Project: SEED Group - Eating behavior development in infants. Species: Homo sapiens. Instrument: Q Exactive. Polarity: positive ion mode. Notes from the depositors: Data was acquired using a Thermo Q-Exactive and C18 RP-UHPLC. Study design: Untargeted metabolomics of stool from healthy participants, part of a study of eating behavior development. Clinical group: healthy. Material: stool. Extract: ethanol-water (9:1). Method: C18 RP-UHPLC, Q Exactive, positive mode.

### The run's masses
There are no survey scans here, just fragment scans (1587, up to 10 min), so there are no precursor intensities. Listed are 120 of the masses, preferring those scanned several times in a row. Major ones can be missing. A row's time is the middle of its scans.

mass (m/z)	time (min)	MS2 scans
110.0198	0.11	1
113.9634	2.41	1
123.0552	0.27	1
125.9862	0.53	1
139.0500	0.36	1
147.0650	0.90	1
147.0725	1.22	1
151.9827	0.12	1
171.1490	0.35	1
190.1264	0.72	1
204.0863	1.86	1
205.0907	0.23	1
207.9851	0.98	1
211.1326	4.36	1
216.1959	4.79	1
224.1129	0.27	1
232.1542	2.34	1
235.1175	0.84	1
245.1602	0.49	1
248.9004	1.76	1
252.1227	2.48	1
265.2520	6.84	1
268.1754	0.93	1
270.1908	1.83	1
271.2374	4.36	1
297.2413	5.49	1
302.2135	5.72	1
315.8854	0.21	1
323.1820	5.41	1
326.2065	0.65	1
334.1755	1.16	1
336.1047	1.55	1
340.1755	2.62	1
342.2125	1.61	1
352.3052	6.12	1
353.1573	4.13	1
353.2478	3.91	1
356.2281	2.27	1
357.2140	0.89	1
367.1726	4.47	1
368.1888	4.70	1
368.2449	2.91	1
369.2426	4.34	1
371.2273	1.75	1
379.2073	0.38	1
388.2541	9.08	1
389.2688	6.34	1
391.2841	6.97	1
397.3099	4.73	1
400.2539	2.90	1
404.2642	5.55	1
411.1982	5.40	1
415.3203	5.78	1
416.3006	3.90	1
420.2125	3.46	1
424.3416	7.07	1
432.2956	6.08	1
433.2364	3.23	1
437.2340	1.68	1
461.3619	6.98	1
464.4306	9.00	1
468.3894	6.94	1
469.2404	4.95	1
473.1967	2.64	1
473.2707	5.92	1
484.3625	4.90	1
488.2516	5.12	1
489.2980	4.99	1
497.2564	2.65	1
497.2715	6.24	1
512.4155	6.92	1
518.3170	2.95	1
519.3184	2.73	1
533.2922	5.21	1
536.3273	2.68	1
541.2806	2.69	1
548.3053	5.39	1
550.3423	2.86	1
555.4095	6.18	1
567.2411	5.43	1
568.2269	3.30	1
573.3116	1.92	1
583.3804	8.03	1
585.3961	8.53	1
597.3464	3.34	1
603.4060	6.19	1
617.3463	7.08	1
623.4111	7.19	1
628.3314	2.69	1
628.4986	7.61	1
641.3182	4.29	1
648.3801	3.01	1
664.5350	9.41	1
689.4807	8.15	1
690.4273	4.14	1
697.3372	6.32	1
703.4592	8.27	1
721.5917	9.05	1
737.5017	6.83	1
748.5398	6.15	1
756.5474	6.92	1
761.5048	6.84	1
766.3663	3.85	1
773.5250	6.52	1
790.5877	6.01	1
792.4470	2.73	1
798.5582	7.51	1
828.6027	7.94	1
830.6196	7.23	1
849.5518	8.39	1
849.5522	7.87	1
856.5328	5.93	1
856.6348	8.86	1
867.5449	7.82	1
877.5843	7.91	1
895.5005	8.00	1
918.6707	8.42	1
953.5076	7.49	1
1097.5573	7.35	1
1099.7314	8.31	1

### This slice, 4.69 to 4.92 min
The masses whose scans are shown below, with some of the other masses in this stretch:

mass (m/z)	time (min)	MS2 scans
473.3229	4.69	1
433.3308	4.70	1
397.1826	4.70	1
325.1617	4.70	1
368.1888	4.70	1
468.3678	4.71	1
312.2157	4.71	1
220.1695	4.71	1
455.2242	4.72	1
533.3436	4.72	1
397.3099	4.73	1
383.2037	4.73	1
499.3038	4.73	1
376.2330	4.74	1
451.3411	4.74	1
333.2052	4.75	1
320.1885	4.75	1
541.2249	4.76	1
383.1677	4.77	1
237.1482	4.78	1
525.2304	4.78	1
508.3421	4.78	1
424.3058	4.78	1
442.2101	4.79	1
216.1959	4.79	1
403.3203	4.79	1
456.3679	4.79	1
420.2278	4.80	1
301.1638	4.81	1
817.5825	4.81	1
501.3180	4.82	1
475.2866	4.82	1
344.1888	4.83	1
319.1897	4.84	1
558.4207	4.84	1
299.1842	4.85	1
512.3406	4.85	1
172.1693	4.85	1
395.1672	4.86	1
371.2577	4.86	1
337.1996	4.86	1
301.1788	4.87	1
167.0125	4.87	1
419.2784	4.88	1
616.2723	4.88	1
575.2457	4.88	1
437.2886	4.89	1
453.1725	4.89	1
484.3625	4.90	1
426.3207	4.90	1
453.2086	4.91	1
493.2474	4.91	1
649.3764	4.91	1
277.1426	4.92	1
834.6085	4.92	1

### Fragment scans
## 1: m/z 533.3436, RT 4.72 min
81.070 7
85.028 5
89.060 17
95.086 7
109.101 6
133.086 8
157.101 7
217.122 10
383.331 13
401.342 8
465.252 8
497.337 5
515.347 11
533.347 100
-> Small ions: 157.101 C12H13+, 109.101 C8H13+, 95.086 C7H11+, 89.060 C4H9O2+, 85.028 C4H5O2+, 81.070 C6H9+. Possible markers: 89.060 (polyethylene glycol unit).

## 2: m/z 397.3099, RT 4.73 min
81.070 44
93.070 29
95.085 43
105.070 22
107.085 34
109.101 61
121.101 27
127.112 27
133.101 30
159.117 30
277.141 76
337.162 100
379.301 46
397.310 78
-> Composition C27H41O2+; not identified further. (p = 1.00). Likely class: Steroids and steroid derivatives.
Peak assignments: 81.070 C6H9+; 93.070 C7H9+; 95.085 C7H11+; 105.070 C8H9+; 107.085 C8H11+; 109.101 C8H13+; 121.101 C9H13+; 127.112 C8H15O+; 159.117 C12H15+; 379.301 C27H39O+ (loss of H2O); 397.310 C27H41O2+ (precursor)

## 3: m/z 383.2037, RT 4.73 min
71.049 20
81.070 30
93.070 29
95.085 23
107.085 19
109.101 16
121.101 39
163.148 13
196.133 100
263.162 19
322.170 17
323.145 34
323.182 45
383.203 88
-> Likely formula C18H32O7 ([M+Na]+, ion C18H32NaO7+). (p = 0.92).
Peak assignments: 71.049 C4H7O+; 81.070 C6H9+; 93.070 C7H9+; 95.085 C7H11+; 107.085 C8H11+; 109.101 C8H13+; 121.101 C9H13+; 163.148 C12H19+; 263.162 C14H24NaO3+; 323.145 C15H24NaO6+ (loss of C3H8O); 323.182 C16H28NaO5+ (loss of C2H4O2); 383.203 C18H32NaO7+ (precursor)

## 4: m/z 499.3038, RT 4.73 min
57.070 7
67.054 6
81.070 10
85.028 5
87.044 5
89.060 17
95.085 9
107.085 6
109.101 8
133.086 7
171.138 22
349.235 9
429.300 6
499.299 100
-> Small ions: 171.138 C10H19O2+, 109.101 C8H13+, 107.085 C8H11+, 95.085 C7H11+, 89.060 C4H9O2+, 87.044 C4H7O2+, 85.028 C4H5O2+, 81.070 C6H9+, 67.054 C5H7+, 57.070 C4H9+. Possible markers: 89.060 (polyethylene glycol unit).

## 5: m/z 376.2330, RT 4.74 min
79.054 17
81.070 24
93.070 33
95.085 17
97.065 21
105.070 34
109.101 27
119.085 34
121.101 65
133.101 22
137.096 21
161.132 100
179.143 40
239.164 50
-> Likely formula C18H30O7 ([M+NH4]+, ion C18H34NO7+). (p = 0.99).
Peak assignments: 79.054 C6H7+; 81.070 C6H9+; 93.070 C7H9+; 95.085 C7H11+; 97.065 C6H9O+; 105.070 C8H9+; 109.101 C8H13+; 119.085 C9H11+; 121.101 C9H13+; 137.096 C9H13O+; 161.132 C12H17+; 179.143 C12H19O+; 239.164 C14H23O3+

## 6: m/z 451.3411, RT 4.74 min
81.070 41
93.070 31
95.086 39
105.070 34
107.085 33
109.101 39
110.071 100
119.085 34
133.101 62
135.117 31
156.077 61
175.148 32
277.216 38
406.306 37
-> Best ion formula, uncertain: C27H47O5+. This scan alone may not settle the call. (p = 0.88).
Peak assignments: 81.070 C6H9+; 93.070 C7H9+; 95.086 C7H11+; 105.070 C8H9+; 107.085 C8H11+; 109.101 C8H13+; 119.085 C9H11+; 135.117 C10H15+; 175.148 C13H19+; 277.216 C18H29O2+; 406.306 C25H42O4+•

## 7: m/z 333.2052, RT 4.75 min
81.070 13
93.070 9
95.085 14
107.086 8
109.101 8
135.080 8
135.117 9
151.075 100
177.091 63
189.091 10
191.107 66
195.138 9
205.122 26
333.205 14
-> Likely formula C20H28O4 ([M+H]+, ion C20H29O4+). (p = 0.91).
Peak assignments: 81.070 C6H9+; 93.070 C7H9+; 95.085 C7H11+; 107.086 C8H11+; 109.101 C8H13+; 135.080 C9H11O+; 135.117 C10H15+; 151.075 C9H11O2+; 177.091 C11H13O2+; 189.091 C12H13O2+; 191.107 C12H15O2+; 195.138 C12H19O2+; 205.122 C13H17O2+; 333.205 C20H29O4+ (precursor)
Chance of each structure for C20H28O4 [M+H]+: 7'-carboxy-gamma-tocotrienol, CC(=CCCC1(C)CCc2cc(O)c(C)c(C)c2O1)CCC(=O)O: 0.39; CCOC(=O)C(C)=CCCC1(C)CCc2cc(O)c(C)c(C)c2O1: 0.11; not listed: 0.50

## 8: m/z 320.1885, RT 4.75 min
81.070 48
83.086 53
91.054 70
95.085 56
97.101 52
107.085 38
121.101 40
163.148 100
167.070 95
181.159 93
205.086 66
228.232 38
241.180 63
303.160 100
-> Likely formula C15H29NO4S ([M+H]+, ion C15H30NO4S+). (p = 0.92). Likely class: Carboxylic acids and derivatives.
Peak assignments: 81.070 C6H9+; 83.086 C6H11+; 91.054 C7H7+; 95.085 C7H11+; 97.101 C7H13+; 107.085 C8H11+; 121.101 C9H13+; 163.148 C12H19+; 167.070 C9H11O3+; 181.159 C12H21O+; 228.232 C14H30NO+ (loss of CO3S); 241.180 C14H25O3+ (loss of CH5NOS)
Chance of each structure for C15H29NO4S [M+H]+: CCCCCCCCCC(CC(=O)O)SCC(N)C(=O)O (in silico): 0.18; not listed: 0.82

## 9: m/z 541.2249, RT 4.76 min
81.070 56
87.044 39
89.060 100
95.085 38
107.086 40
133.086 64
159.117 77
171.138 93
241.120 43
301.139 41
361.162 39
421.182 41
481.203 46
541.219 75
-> Precursor loses C2H4O2 to 481.203, C6H12O6 to 361.162. Small ions: 171.138 C10H19O2+, 159.117 C12H15+, 107.086 C8H11+, 95.085 C7H11+, 89.060 C4H9O2+, 87.044 C4H7O2+, 81.070 C6H9+. Possible markers: 89.060 (polyethylene glycol unit). Formula candidates: C24H38NaO12+, score 0.26.

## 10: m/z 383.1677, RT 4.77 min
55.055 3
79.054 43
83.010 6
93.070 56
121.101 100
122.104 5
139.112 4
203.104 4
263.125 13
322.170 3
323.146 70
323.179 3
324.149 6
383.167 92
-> Likely formula C17H28O8 ([M+Na]+, ion C17H28NaO8+). (p = 0.96). Likely class: Carboxylic acids and derivatives.
Peak assignments: 79.054 C6H7+; 83.010 C2H4NaO2+; 93.070 C7H9+; 121.101 C9H13+; 263.125 C13H20NaO4+; 323.146 C15H24NaO6+ (loss of C2H4O2); 383.167 C17H28NaO8+ (precursor)
Chance of each structure for C17H28O8 [M+Na]+: 4,6,8-triacetyloxynonan-2-yl acetate, CC(=O)OC(C)CC(CC(CC(C)OC(C)=O)OC(C)=O)OC(C)=O: 0.06; [(2R,3R,4R,5S)-3,4,5-triacetyloxynonan-2-yl] acetate, CCCCC(OC(C)=O)C(OC(C)=O)C(OC(C)=O)C(C)OC(C)=O: 0.04; not listed: 0.90

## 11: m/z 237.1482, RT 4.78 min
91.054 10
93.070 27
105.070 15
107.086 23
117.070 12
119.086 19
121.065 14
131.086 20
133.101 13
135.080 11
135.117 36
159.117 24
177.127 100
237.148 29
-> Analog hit: Jasmonic acid | CCC=CCC1C(=O)CCC1CC(=O)O | [M+H]+ | delta +26.0157 | +C2H2. That gives C14H20O3 ([M+H]+). The formula is firmer than the structure.
Peak assignments: 91.054 C7H7+; 93.070 C7H9+; 105.070 C8H9+; 107.086 C8H11+; 117.070 C9H9+; 119.086 C9H11+; 121.065 C8H9O+; 131.086 C10H11+; 135.080 C9H11O+; 135.117 C10H15+; 159.117 C12H15+ (loss of C2H6O3); 177.127 C12H17O+ (loss of C2H4O2); 237.148 C14H21O3+ (precursor)

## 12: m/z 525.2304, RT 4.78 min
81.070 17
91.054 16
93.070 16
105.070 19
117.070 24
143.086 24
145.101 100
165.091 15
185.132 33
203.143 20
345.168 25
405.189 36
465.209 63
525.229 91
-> Likely formula C24H38O11 ([M+Na]+, ion C24H38NaO11+). (p = 0.77).
Peak assignments: 81.070 C6H9+; 91.054 C7H7+; 93.070 C7H9+; 105.070 C8H9+; 117.070 C9H9+; 143.086 C11H11+; 145.101 C11H13+; 165.091 C10H13O2+; 185.132 C14H17+; 203.143 C14H19O+; 345.168 C18H26NaO5+; 465.209 C22H34NaO9+ (loss of C2H4O2); 525.229 C24H38NaO11+ (precursor)

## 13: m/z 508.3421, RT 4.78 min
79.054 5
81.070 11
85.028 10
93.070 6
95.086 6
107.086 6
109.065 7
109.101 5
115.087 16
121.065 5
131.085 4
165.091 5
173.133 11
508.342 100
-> Small ions: 173.133 C13H17+, 131.085 C10H11+, 121.065 C8H9O+, 115.087 C5H11N2O+, 109.101 C8H13+, 109.065 C7H9O+, 107.086 C8H11+, 95.086 C7H11+, 93.070 C7H9+, 85.028 C4H5O2+, 81.070 C6H9+, 79.054 C6H7+.

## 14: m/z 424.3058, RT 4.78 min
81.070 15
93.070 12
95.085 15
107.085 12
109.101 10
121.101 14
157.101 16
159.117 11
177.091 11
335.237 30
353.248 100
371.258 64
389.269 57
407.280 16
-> Likely CC(CCC(=O)O)C1CCC2C3C(=O)C(O)C4CC(O)CCC4(C)C3CCC12C or a close isomer (C24H38O5, [M+NH4]+). (p = 0.73). Likely class: Steroids and steroid derivatives.
Peak assignments: 81.070 C6H9+; 93.070 C7H9+; 95.085 C7H11+; 107.085 C8H11+; 109.101 C8H13+; 121.101 C9H13+; 157.101 C12H13+; 159.117 C12H15+; 177.091 C11H13O2+; 335.237 C24H31O+; 353.248 C24H33O2+; 371.258 C24H35O3+ (loss of 2 H2O + NH3); 389.269 C24H37O4+ (loss of H2O + NH3); 407.280 C24H39O5+ (loss of NH3)
Chance of each structure for C24H38O5 [M+NH4]+: CC(CCC(=O)O)C1CCC2C3C(=O)C(O)C4CC(O)CCC4(C)C3CCC12C: 0.14; not listed: 0.86

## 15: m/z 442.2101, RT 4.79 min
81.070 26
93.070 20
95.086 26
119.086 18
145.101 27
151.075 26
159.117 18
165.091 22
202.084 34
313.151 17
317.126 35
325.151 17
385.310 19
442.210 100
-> Likely formula C25H29N3O3 ([M+Na]+, ion C25H29N3NaO3+). This scan alone may not settle the call. (p = 0.73).
Peak assignments: 81.070 C6H9+; 93.070 C7H9+; 95.086 C7H11+; 119.086 C9H11+; 145.101 C11H13+; 151.075 C9H11O2+; 159.117 C12H15+; 165.091 C10H13O2+; 202.084 C10H13NNaO2+; 313.151 C16H22N2NaO3+; 317.126 C18H18N2NaO2+; 325.151 C17H22N2NaO3+; 442.210 C25H29N3NaO3+ (precursor)

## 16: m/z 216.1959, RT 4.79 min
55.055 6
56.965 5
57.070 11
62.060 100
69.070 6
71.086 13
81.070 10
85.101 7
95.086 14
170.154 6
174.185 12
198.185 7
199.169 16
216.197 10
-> [M+H]+ of C12H25NO2; best candidate, uncertain: NAE 10:0, CCCCCCCCCC(=O)NCCO. (p = 0.64). Likely class: Organonitrogen compounds.
Peak assignments: 55.055 C4H7+; 57.070 C4H9+; 62.060 C2H8NO+; 69.070 C5H9+; 71.086 C5H11+; 81.070 C6H9+; 85.101 C6H13+; 95.086 C7H11+; 170.154 C10H20NO+ (loss of C2H6O); 174.185 C10H24NO+ (loss of C2H2O); 198.185 C12H24NO+ (loss of H2O); 199.169 C12H23O2+ (loss of NH3); 216.197 C12H26NO2+ (precursor)
Chance of each structure for C12H25NO2 [M+H]+: NAE 10:0, CCCCCCCCCC(=O)NCCO: 0.64; 1-(2-hydroxyethylamino)dec-1-en-2-ol, CCCCCCCCC(O)=CNCCO: 0.03; not listed: 0.33

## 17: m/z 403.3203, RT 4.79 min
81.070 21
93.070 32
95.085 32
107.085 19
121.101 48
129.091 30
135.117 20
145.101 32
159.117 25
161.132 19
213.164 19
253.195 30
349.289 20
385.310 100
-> Composition C26H43O3+; not identified further. (p = 0.99). Likely class: Steroids and steroid derivatives.
Peak assignments: 81.070 C6H9+; 93.070 C7H9+; 95.085 C7H11+; 107.085 C8H11+; 121.101 C9H13+; 129.091 C7H13O2+; 135.117 C10H15+; 145.101 C11H13+; 159.117 C12H15+; 161.132 C12H17+; 213.164 C16H21+; 349.289 C26H37+ (loss of 3 H2O); 385.310 C26H41O2+ (loss of H2O)

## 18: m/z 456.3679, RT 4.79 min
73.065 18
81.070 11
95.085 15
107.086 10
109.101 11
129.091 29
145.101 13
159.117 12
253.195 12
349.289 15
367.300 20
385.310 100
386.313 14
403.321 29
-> [M+NH4]+ of C26H46O5; a weak lead is CC(O)C(O)CCC(C)C1CCC2C3C(O)CC4CC(O)CCC4(C)C3CC(O)C12C or something close to it. (p = 0.52). Likely class: Steroids and steroid derivatives.
Peak assignments: 73.065 C4H9O+; 81.070 C6H9+; 95.085 C7H11+; 107.086 C8H11+; 109.101 C8H13+; 129.091 C7H13O2+; 145.101 C11H13+; 159.117 C12H15+; 367.300 C26H39O+; 385.310 C26H41O2+; 403.321 C26H43O3+ (loss of 2 H2O + NH3)
Chance of each structure for C26H46O5 [M+NH4]+: CC(O)C(O)CCC(C)C1CCC2C3C(O)CC4CC(O)CCC4(C)C3CC(O)C12C: 0.22; CC(CCC(O)CCO)C1CCC2C3C(O)CC4CC(O)CCC4(C)C3CC(O)C12C: 0.13; not listed: 0.65

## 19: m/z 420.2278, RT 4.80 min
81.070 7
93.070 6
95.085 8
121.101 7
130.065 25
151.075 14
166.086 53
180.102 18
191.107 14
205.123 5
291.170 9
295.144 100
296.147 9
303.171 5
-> Elutes with scan 15, and the two masses fit one molecule, C25H29N3O3, as [M+Na]+ there and [M+H]+ here. That would make the ion C25H30N3O3+.
Peak assignments: 81.070 C6H9+; 93.070 C7H9+; 95.085 C7H11+; 121.101 C9H13+; 130.065 C9H8N+; 151.075 C9H11O2+; 166.086 C9H12NO2+; 180.102 C10H14NO2+; 191.107 C12H15O2+; 205.123 C13H17O2+; 291.170 C16H23N2O3+; 295.144 C18H19N2O2+; 303.171 C17H23N2O3+

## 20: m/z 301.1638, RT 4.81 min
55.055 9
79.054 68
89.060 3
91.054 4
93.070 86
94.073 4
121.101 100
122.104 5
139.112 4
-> Likely formula C15H24O6 ([M+H]+, ion C15H25O6+). (p = 0.90).
Peak assignments: 55.055 C4H7+; 79.054 C6H7+; 93.070 C7H9+; 121.101 C9H13+

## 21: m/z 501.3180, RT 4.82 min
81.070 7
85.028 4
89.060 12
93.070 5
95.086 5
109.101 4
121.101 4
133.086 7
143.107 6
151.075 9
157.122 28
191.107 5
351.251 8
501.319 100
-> Small ions: 157.122 C9H17O2+, 143.107 C8H15O2+, 121.101 C9H13+, 109.101 C8H13+, 95.086 C7H11+, 93.070 C7H9+, 89.060 C4H9O2+, 85.028 C4H5O2+, 81.070 C6H9+. Possible markers: 89.060 (polyethylene glycol unit).

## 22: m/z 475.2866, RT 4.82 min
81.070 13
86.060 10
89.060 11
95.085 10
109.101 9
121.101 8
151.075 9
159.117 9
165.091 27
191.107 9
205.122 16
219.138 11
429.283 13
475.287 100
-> Best ion formula, uncertain: C28H43O4S+. This scan alone may not settle the call. (p = 0.80).
Peak assignments: 81.070 C6H9+; 95.085 C7H11+; 109.101 C8H13+; 121.101 C9H13+; 151.075 C9H11O2+; 159.117 C12H15+; 165.091 C10H13O2+; 191.107 C12H15O2+; 205.122 C13H17O2+; 219.138 C14H19O2+; 429.283 C27H41O2S+ (loss of CH2O2); 475.287 C28H43O4S+ (precursor)

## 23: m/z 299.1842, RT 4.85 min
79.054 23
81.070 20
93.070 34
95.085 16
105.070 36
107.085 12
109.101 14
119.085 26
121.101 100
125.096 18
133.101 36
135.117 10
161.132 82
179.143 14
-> Likely formula C16H26O5 ([M+H]+, ion C16H27O5+). (p = 0.75).
Peak assignments: 79.054 C6H7+; 81.070 C6H9+; 93.070 C7H9+; 95.085 C7H11+; 105.070 C8H9+; 107.085 C8H11+; 109.101 C8H13+; 119.085 C9H11+; 121.101 C9H13+; 125.096 C8H13O+; 135.117 C10H15+; 161.132 C12H17+; 179.143 C12H19O+

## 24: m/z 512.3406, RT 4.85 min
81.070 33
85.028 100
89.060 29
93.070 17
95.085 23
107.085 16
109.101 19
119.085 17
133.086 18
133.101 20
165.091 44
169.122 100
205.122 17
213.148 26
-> Likely formula C24H46O10 ([M+NH4]+, ion C24H50NO10+). This scan alone may not settle the call. (p = 0.84).
Peak assignments: 81.070 C6H9+; 85.028 C4H5O2+; 89.060 C4H9O2+; 93.070 C7H9+; 95.085 C7H11+; 107.085 C8H11+; 109.101 C8H13+; 119.085 C9H11+; 165.091 C10H13O2+; 169.122 C10H17O2+; 205.122 C13H17O2+; 213.148 C12H21O3+

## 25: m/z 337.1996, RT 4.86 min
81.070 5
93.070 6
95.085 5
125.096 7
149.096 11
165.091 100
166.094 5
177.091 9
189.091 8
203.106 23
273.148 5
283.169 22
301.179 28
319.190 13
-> Composition C19H29O5+; not identified further. (p = 0.99).
Peak assignments: 81.070 C6H9+; 93.070 C7H9+; 95.085 C7H11+; 125.096 C8H13O+; 149.096 C10H13O+; 165.091 C10H13O2+; 177.091 C11H13O2+; 189.091 C12H13O2+; 203.106 C13H15O2+; 273.148 C17H21O3+; 283.169 C19H23O2+ (loss of 3 H2O); 301.179 C19H25O3+ (loss of 2 H2O); 319.190 C19H27O4+ (loss of H2O)

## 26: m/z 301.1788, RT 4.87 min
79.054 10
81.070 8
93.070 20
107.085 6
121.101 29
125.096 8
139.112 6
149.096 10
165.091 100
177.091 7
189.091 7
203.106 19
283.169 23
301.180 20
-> Composition C19H25O3+; not identified further. (p = 0.96).
Peak assignments: 79.054 C6H7+; 81.070 C6H9+; 93.070 C7H9+; 107.085 C8H11+; 121.101 C9H13+; 125.096 C8H13O+; 139.112 C9H15O+; 149.096 C10H13O+; 165.091 C10H13O2+; 177.091 C11H13O2+; 189.091 C12H13O2+; 203.106 C13H15O2+ (loss of C6H10O); 283.169 C19H23O2+ (loss of H2O); 301.180 C19H25O3+ (precursor)

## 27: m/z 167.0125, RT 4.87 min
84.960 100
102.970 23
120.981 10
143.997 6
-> Likely calcium adduct ion: CaC5H7N2O2+. (p = 0.89)

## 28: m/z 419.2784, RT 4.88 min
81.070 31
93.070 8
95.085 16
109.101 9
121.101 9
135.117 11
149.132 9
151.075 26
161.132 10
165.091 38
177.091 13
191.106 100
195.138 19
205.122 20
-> Composition C25H39O5+; not identified further. (p = 0.99).
Peak assignments: 81.070 C6H9+; 93.070 C7H9+; 95.085 C7H11+; 109.101 C8H13+; 121.101 C9H13+; 135.117 C10H15+; 149.132 C11H17+; 151.075 C9H11O2+; 161.132 C12H17+; 165.091 C10H13O2+; 177.091 C11H13O2+; 191.106 C12H15O2+; 195.138 C12H19O2+; 205.122 C13H17O2+

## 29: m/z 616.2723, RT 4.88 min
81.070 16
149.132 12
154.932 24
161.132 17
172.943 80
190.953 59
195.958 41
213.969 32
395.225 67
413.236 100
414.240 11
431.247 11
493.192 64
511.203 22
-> Small ions: 161.132 C12H17+, 149.132 C11H17+, 81.070 C6H9+.

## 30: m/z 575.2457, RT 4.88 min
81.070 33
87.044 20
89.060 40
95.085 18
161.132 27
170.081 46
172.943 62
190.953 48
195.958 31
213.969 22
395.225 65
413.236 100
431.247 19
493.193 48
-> Small ions: 161.132 C12H17+, 95.085 C7H11+, 89.060 C4H9O2+, 87.044 C4H7O2+, 81.070 C6H9+. Possible markers: 89.060 (polyethylene glycol unit).

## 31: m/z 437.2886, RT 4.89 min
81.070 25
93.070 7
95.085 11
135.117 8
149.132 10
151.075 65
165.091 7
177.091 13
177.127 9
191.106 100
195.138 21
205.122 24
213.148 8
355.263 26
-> Likely formula C25H40O6 ([M+H]+, ion C25H41O6+). (p = 0.83).
Peak assignments: 81.070 C6H9+; 93.070 C7H9+; 95.085 C7H11+; 135.117 C10H15+; 149.132 C11H17+; 151.075 C9H11O2+; 165.091 C10H13O2+; 177.091 C11H13O2+; 177.127 C12H17O+; 191.106 C12H15O2+; 195.138 C12H19O2+; 205.122 C13H17O2+; 213.148 C12H21O3+; 355.263 C24H35O2+

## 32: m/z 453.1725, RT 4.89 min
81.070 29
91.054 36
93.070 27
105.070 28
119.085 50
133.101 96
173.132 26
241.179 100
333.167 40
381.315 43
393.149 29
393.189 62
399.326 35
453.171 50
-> Likely formula C20H30O10 ([M+Na]+, ion C20H30NaO10+). This scan alone may not settle the call. (p = 0.78).
Peak assignments: 81.070 C6H9+; 91.054 C7H7+; 93.070 C7H9+; 105.070 C8H9+; 119.085 C9H11+; 173.132 C13H17+; 241.179 C14H25O3+; 333.167 C17H26NaO5+; 453.171 C20H30NaO10+ (precursor)
Chance of each structure for C20H30O10 [M+Na]+: CC(=O)OC(C)CC(CC(CC1CC(OC(C)=O)CC(=O)O1)OC(C)=O)OC(C)=O: 0.16; CC(=O)OCC1C(COC(C)=O)C(COC(C)=O)C(COC(C)=O)C1COC(C)=O: 0.03; not listed: 0.81

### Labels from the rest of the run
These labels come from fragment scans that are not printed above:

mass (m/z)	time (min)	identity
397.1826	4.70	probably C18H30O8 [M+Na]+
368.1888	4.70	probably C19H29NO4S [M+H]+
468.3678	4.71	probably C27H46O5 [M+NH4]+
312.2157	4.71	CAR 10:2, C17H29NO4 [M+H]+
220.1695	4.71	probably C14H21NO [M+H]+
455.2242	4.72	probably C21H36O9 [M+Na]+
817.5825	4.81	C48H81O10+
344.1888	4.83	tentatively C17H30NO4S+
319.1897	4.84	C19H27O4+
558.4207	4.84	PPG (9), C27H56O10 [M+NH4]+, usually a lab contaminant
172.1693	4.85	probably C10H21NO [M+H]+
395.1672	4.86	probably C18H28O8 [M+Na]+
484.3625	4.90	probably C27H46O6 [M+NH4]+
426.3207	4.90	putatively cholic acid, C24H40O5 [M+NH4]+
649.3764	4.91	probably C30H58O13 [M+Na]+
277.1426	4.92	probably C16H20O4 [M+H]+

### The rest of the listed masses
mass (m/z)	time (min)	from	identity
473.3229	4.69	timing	probably [M+Na]+ of the molecule that gives 468.3678 (C27H46O5)
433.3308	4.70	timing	probably [M+H-H2O]+ of the molecule that gives 468.3678 (C27H46O5)
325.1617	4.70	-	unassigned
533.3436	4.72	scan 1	unassigned
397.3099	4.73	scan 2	C27H41O2+
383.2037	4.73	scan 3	probably C18H32O7 [M+Na]+
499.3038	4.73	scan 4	unassigned
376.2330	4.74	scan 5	probably C18H30O7 [M+NH4]+
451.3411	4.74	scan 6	tentatively C27H47O5+
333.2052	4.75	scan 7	probably C20H28O4 [M+H]+
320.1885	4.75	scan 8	probably C15H29NO4S [M+H]+
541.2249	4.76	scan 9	unassigned
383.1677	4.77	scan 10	probably C17H28O8 [M+Na]+
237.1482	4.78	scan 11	probably C14H20O3 [M+H]+
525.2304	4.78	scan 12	probably C24H38O11 [M+Na]+
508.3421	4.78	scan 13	unassigned
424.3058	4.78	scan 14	likely CC(CCC(=O)O)C1CCC2C3C(=O)C(O)C4CC(O)CCC4(C)C3CCC12C or an isomer, C24H38O5 [M+NH4]+
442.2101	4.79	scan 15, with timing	probably [M+Na]+ of the molecule that gives 420.2278 (C25H29N3O3)
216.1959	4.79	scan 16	tentatively NAE 10:0, C12H25NO2 [M+H]+
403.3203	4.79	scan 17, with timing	probably [M+H-2H2O]+ of the molecule that gives 456.3679 (C26H46O5)
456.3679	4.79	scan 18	tentatively CC(O)C(O)CCC(C)C1CCC2C3C(O)CC4CC(O)CCC4(C)C3CC(O)C12C or an isomer, C26H46O5 [M+NH4]+
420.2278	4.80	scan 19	probably C25H29N3O3 [M+H]+
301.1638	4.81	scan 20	probably C15H24O6 [M+H]+
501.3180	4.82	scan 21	unassigned
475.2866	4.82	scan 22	tentatively C28H43O4S+
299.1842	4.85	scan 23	probably C16H26O5 [M+H]+
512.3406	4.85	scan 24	probably C24H46O10 [M+NH4]+
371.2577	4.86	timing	probably [M+H-2H2O]+ of the molecule that gives 424.3058 (C24H38O5)
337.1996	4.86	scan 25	C19H29O5+
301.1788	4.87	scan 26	C19H25O3+
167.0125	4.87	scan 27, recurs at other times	probably a calcium adduct ion (perhaps background, or a peak's tail)
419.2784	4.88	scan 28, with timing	probably [M+H-H2O]+ of the molecule that gives 437.2886 (C25H40O6)
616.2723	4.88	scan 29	unassigned
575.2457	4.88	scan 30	unassigned
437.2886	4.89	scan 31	probably C25H40O6 [M+H]+
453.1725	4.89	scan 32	probably C20H30O10 [M+Na]+
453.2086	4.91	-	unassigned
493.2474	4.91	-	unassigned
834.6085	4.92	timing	probably [2M+NH4]+ of the molecule that gives 426.3207 (putatively cholic acid)

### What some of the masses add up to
- At 4.71 min, 3 masses probably come from one molecule, C27H46O5: 468.3678 [M+NH4]+, 473.3229 [M+Na]+ and 433.3308 [M+H-H2O]+.
- At 4.78 min, 2 masses probably come from one molecule, likely CC(CCC(=O)O)C1CCC2C3C(=O)C(O)C4CC(O)CCC4(C)C3CCC12C or an isomer (C24H38O5): 424.3058 [M+NH4]+ and 371.2577 [M+H-2H2O]+.
- At 4.79 min, 2 masses probably come from one molecule, tentatively CC(O)C(O)CCC(C)C1CCC2C3C(O)CC4CC(O)CCC4(C)C3CC(O)C12C or an isomer (C26H46O5): 456.3679 [M+NH4]+ and 403.3203 [M+H-2H2O]+.
- At 4.80 min, 2 masses probably come from one molecule, C25H29N3O3: 420.2278 [M+H]+ and 442.2101 [M+Na]+.
- At 4.89 min, 2 masses probably come from one molecule, C25H40O6: 437.2886 [M+H]+ and 419.2784 [M+H-H2O]+.
- At 4.90 min, 2 masses probably come from one molecule, putatively cholic acid (C24H40O5): 426.3207 [M+NH4]+ and 834.6085 [2M+NH4]+.